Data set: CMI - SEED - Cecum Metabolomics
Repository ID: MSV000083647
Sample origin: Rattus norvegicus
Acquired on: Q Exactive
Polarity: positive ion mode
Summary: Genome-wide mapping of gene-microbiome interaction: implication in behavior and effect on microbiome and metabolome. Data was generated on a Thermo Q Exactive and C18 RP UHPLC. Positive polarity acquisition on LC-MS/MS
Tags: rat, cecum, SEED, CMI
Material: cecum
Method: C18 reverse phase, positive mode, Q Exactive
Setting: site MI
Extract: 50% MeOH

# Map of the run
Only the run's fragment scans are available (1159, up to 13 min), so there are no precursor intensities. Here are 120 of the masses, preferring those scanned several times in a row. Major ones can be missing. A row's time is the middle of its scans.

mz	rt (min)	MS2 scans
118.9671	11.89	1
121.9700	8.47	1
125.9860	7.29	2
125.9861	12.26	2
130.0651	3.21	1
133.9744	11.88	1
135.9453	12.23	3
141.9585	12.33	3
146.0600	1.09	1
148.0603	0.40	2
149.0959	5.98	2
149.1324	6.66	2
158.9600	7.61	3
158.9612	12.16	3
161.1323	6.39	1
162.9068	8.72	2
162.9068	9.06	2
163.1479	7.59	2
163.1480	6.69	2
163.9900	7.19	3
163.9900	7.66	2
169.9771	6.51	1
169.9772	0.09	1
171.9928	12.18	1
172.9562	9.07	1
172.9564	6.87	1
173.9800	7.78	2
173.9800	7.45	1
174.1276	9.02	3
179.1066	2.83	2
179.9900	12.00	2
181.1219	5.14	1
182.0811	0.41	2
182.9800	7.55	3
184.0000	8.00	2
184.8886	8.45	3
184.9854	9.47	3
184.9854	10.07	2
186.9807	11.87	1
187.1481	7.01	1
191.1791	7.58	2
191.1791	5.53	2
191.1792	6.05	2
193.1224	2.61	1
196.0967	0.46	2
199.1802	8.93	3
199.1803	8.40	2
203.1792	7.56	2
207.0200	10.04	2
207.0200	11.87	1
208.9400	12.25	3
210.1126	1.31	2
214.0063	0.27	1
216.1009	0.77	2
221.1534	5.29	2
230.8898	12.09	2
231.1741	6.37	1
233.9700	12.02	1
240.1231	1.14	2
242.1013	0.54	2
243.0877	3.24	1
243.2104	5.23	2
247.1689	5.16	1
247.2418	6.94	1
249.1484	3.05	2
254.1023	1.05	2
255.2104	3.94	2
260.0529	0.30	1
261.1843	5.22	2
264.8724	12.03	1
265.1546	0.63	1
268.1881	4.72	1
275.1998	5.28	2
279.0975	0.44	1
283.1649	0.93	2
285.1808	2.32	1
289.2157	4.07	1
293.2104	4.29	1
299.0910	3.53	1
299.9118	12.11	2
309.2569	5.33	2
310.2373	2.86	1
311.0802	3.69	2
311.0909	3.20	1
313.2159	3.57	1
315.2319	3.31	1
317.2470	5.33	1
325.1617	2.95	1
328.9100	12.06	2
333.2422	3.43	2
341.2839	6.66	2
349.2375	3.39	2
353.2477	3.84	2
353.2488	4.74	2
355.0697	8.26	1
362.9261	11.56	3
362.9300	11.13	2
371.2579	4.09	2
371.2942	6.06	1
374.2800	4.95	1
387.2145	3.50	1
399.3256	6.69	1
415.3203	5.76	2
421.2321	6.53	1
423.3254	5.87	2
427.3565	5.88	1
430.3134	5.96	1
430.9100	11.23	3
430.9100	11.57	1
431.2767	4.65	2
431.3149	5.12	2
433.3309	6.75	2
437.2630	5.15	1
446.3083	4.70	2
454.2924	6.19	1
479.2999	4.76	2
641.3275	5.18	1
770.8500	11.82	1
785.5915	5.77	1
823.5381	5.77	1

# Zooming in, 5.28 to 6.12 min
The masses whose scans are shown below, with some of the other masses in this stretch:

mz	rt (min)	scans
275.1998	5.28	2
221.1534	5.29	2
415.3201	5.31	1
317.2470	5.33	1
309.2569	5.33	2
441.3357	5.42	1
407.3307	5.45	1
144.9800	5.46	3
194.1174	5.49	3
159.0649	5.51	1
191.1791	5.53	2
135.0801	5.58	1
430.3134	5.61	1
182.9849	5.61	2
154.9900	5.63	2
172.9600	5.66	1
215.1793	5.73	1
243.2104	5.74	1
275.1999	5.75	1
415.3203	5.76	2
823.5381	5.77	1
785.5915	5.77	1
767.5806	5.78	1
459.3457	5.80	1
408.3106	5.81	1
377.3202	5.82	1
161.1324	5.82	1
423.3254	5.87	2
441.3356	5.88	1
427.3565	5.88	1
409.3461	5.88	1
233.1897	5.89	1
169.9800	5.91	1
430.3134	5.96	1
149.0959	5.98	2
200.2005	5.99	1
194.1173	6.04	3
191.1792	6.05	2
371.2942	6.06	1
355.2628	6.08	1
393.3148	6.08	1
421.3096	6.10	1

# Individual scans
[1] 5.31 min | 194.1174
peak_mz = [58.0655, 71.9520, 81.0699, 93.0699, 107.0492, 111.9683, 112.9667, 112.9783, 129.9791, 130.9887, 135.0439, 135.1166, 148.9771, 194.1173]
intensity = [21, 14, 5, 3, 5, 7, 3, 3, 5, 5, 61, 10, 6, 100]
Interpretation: Ion C11H16NO2+, likely [M]+ of C11H16NO2; structure open. (p = 0.79).
Structure candidates for C11H16NO2 [M]+, most likely first: (4-carboxyphenyl)methyl-trimethylazanium, C[N+](C)(C)Cc1ccc(C(=O)O)cc1: 0.48 | (3-carboxyphenyl)methyl-trimethylazanium, C[N+](C)(C)Cc1cccc(C(=O)O)c1: 0.03 | none of these: 0.49
Peak assignments: 194.1173 C11H16NO2+ (precursor) | 135.1166 C10H15+ | 135.0439 C8H7O2+ | 107.0492 C7H7O+ | 93.0699 C7H9+ | 81.0699 C6H9+ | 58.0655 C3H8N+

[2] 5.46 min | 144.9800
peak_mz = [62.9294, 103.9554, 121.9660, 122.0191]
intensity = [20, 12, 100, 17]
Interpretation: Reads as inorganic or metal-containing ion. (p = 0.80)

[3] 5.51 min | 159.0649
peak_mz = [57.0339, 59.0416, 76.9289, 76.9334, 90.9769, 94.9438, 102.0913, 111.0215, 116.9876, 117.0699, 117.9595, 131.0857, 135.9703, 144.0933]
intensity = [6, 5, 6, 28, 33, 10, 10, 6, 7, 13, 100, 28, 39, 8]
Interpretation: Reads as inorganic or metal-containing ion. This scan alone may not settle the call. (p = 0.78)

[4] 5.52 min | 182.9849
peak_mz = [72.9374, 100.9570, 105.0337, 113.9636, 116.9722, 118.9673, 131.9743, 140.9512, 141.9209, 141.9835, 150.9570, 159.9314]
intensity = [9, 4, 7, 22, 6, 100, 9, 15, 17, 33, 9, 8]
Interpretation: Reads as inorganic or metal-containing ion. (p = 0.80)

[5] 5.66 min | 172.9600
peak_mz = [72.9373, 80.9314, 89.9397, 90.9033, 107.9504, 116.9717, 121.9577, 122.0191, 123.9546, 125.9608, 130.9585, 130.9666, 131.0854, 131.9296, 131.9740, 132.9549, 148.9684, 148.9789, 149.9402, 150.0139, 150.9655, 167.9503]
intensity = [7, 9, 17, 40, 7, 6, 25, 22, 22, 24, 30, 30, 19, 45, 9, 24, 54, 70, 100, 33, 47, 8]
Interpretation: Reads as inorganic or metal-containing ion. (p = 0.80)

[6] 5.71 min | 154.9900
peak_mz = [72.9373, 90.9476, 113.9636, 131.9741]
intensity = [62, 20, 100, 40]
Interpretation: Reads as inorganic or metal-containing ion. (p = 0.80)

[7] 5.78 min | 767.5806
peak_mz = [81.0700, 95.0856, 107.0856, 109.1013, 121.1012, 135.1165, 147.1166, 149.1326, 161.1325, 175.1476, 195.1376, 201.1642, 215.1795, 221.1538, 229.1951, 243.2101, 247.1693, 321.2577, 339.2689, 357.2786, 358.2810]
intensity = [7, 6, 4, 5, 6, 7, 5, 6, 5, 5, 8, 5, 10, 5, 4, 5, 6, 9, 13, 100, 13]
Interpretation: Tentatively CC(CCC(=O)OC1CCC2(C)C(CCC3C2CC(O)C2(C)C(C(C)CCC(=O)O)CCC32)C1)C1CCC2C3CCC4CC(O)CCC4(C)C3CC(O)C12C or a related isomer (C48H78O7, [M+H]+). (p = 0.51). Likely class: Steroids and steroid derivatives.
Peak assignments: 357.2786 C24H37O2+ | 339.2689 C24H35O+ | 321.2577 C24H33+ | 247.1693 C16H23O2+ | 243.2101 C18H27+ | 229.1951 C17H25+ | 221.1538 C14H21O2+ | 215.1795 C16H23+ | 201.1642 C15H21+ | 195.1376 C12H19O2+ | 175.1476 C13H19+ | 161.1325 C12H17+ | 149.1326 C11H17+ | 147.1166 C11H15+ | 135.1165 C10H15+ | 121.1012 C9H13+ | 109.1013 C8H13+ | 107.0856 C8H11+ | 95.0856 C7H11+ | 81.0700 C6H9+

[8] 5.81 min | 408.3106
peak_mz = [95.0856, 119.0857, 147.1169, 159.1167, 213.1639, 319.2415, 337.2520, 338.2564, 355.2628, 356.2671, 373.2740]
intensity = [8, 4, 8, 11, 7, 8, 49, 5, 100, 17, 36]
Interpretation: Tentatively 7alpha-hydroxy-3-oxo-5beta-cholan-24-oate, CC(CCC(=O)O)C1CCC2C3C(O)CC4CC(=O)CCC4(C)C3CCC12C or a related isomer (C24H38O4, [M+NH4]+). (p = 0.68). Likely class: Steroids and steroid derivatives.
Peak assignments: 373.2740 C24H37O3+ | 355.2628 C24H35O2+ | 337.2520 C24H33O+ | 319.2415 C24H31+ | 213.1639 C16H21+ | 159.1167 C12H15+ | 147.1169 C11H15+ | 119.0857 C9H11+ | 95.0856 C7H11+

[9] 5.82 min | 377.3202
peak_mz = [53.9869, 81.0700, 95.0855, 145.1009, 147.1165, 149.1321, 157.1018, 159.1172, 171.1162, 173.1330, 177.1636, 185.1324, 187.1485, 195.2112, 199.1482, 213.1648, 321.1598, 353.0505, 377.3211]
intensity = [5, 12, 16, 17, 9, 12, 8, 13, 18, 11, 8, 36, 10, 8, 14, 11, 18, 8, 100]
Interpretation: Best ion formula, uncertain: C28H41+. (p = 0.53).
Peak assignments: 377.3211 C28H41+ (precursor) | 199.1482 C15H19+ | 195.2112 C14H27+ | 187.1485 C14H19+ | 185.1324 C14H17+ | 177.1636 C13H21+ | 173.1330 C13H17+ | 171.1162 C13H15+ | 159.1172 C12H15+ | 157.1018 C12H13+ | 149.1321 C11H17+ | 147.1165 C11H15+ | 145.1009 C11H13+ | 95.0855 C7H11+ | 81.0700 C6H9+

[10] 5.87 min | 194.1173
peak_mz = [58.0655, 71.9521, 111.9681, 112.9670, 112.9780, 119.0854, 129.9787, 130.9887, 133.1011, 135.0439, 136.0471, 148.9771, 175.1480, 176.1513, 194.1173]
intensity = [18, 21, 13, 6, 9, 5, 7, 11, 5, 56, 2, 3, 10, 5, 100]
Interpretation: Ion C11H16NO2+, likely [M]+ of C11H16NO2; structure open.

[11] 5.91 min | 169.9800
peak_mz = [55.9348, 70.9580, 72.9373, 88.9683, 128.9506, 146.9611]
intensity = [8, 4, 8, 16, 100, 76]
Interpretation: Reads as inorganic or metal-containing ion. (p = 0.80)

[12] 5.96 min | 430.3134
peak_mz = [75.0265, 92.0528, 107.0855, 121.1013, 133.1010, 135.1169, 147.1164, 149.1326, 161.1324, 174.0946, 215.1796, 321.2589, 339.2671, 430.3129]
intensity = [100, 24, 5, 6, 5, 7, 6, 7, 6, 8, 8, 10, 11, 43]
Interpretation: Ion C27H44NOS+, likely [M+H-2H2O]+ of C27H47NO3S; structure open. (p = 0.81).
Structure candidates for C27H47NO3S [M+H-2H2O]+, most likely first: CSCCNC(=O)CCC(C)C1CCC2C3C(O)CC4CC(O)CCC4(C)C3CCC12C: 0.24 | CSCCNC(=O)CCC(C)C1CCC2C3CC(O)C4CC(O)CCC4(C)C3CCC12C (in silico): 0.11 | CSCCNC(=O)CCC(C)C1CCC2C3CCC4CC(O)CCC4(C)C3CC(O)C12C: 0.04 | none of these: 0.61
Peak assignments: 430.3129 C27H44NOS+ (precursor) | 339.2671 C24H35O+ | 215.1796 C16H23+ | 174.0946 C8H16NOS+ | 161.1324 C12H17+ | 149.1326 C11H17+ | 147.1164 C11H15+ | 135.1169 C10H15+ | 133.1010 C10H13+ | 121.1013 C9H13+ | 107.0855 C8H11+ | 92.0528 C3H10NS+ | 75.0265 C3H7S+

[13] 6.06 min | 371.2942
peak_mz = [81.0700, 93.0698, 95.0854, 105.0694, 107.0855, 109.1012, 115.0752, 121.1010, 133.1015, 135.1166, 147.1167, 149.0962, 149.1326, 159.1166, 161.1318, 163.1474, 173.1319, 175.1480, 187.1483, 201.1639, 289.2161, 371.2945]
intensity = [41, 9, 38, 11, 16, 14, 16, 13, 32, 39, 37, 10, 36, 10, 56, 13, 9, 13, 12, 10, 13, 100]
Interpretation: The ion is C25H39O2+. (p = 1.00). Likely class: Steroids and steroid derivatives.
Peak assignments: 371.2945 C25H39O2+ (precursor) | 289.2161 C19H29O2+ | 201.1639 C15H21+ | 187.1483 C14H19+ | 175.1480 C13H19+ | 173.1319 C13H17+ | 163.1474 C12H19+ | 161.1318 C12H17+ | 159.1166 C12H15+ | 149.1326 C11H17+ | 149.0962 C10H13O+ | 147.1167 C11H15+ | 135.1166 C10H15+ | 133.1015 C10H13+ | 121.1010 C9H13+ | 115.0752 C6H11O2+ | 109.1012 C8H13+ | 107.0855 C8H11+ | 105.0694 C8H9+ | 95.0854 C7H11+ | 93.0698 C7H9+ | 81.0700 C6H9+

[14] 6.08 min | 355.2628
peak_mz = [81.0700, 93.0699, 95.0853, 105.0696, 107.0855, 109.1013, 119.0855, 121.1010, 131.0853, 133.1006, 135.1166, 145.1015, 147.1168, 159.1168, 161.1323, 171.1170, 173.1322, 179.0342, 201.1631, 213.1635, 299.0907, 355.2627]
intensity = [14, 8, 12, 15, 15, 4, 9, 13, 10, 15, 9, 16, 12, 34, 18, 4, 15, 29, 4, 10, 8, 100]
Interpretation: The ion is C24H35O2+. (p = 0.94). Likely class: Steroids and steroid derivatives.
Peak assignments: 355.2627 C24H35O2+ (precursor) | 213.1635 C16H21+ | 201.1631 C15H21+ | 173.1322 C13H17+ | 171.1170 C13H15+ | 161.1323 C12H17+ | 159.1168 C12H15+ | 147.1168 C11H15+ | 145.1015 C11H13+ | 135.1166 C10H15+ | 133.1006 C10H13+ | 131.0853 C10H11+ | 121.1010 C9H13+ | 119.0855 C9H11+ | 109.1013 C8H13+ | 107.0855 C8H11+ | 105.0696 C8H9+ | 95.0853 C7H11+ | 93.0699 C7H9+ | 81.0700 C6H9+

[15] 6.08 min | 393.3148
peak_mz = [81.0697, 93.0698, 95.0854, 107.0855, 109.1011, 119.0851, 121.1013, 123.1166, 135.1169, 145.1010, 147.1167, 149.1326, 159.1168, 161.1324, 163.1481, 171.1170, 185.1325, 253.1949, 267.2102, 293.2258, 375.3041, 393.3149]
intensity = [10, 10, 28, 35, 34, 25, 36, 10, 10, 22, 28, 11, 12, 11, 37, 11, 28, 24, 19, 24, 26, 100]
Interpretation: The ion is C28H41O+. (p = 0.90).
Peak assignments: 393.3149 C28H41O+ (precursor) | 375.3041 C28H39+ | 293.2258 C22H29+ | 267.2102 C20H27+ | 253.1949 C19H25+ | 185.1325 C14H17+ | 171.1170 C13H15+ | 163.1481 C12H19+ | 161.1324 C12H17+ | 159.1168 C12H15+ | 149.1326 C11H17+ | 147.1167 C11H15+ | 145.1010 C11H13+ | 135.1169 C10H15+ | 123.1166 C9H15+ | 121.1013 C9H13+ | 119.0851 C9H11+ | 109.1011 C8H13+ | 107.0855 C8H11+ | 95.0854 C7H11+ | 93.0698 C7H9+ | 81.0697 C6H9+

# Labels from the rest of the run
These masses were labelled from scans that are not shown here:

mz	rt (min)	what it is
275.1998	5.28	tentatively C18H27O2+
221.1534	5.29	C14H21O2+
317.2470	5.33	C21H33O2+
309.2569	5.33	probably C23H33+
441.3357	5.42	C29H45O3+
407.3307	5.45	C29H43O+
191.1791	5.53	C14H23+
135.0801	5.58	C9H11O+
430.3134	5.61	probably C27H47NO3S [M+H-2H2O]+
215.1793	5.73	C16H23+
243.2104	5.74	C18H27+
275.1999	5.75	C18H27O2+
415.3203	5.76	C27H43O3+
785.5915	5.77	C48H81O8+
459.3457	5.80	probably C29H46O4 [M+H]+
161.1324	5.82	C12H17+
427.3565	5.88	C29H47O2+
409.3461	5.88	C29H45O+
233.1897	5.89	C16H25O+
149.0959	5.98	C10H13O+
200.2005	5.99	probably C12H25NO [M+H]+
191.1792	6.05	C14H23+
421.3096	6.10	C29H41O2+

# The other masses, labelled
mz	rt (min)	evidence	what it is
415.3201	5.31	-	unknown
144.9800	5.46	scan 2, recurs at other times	probably an inorganic or metal-containing ion (perhaps background, or a peak's tail)
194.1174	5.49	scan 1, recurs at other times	probably C11H16NO2 [M]+ (perhaps background, or a peak's tail)
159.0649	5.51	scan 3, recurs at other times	probably an inorganic or metal-containing ion (perhaps background, or a peak's tail)
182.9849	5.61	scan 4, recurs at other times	probably an inorganic or metal-containing ion (perhaps background, or a peak's tail)
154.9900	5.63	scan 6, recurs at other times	probably an inorganic or metal-containing ion (perhaps background, or a peak's tail)
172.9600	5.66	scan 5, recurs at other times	probably an inorganic or metal-containing ion (perhaps background, or a peak's tail)
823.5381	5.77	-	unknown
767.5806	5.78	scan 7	tentatively CC(CCC(=O)OC1CCC2(C)C(CCC3C2CC(O)C2(C)C(C(C)CCC(=O)O)CCC32)C1)C1CCC2C3CCC4CC(O)CCC4(C)C3CC(O)C12C or an isomer, C48H78O7 [M+H]+
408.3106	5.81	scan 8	tentatively 7alpha-hydroxy-3-oxo-5beta-cholan-24-oate or an isomer, C24H38O4 [M+NH4]+
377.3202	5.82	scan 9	tentatively C28H41+
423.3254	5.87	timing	probably [M+H-2H2O]+ of the molecule that gives 459.3457 (C29H46O4)
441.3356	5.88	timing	probably [M+H-H2O]+ of the molecule that gives 459.3457 (C29H46O4)
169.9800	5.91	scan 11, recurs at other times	probably an inorganic or metal-containing ion (perhaps background, or a peak's tail)
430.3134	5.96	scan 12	probably C27H47NO3S [M+H-2H2O]+
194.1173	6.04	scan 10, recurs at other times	probably C11H16NO2 [M]+ (perhaps background, or a peak's tail)
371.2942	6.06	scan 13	C25H39O2+
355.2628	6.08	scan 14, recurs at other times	C24H35O2+ (perhaps background, or a peak's tail)
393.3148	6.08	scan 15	C28H41O+

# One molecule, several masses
- At 5.80 min, 3 masses probably come from one molecule, C29H46O4: 459.3457 [M+H]+, 441.3356 [M+H-H2O]+ and 423.3254 [M+H-2H2O]+.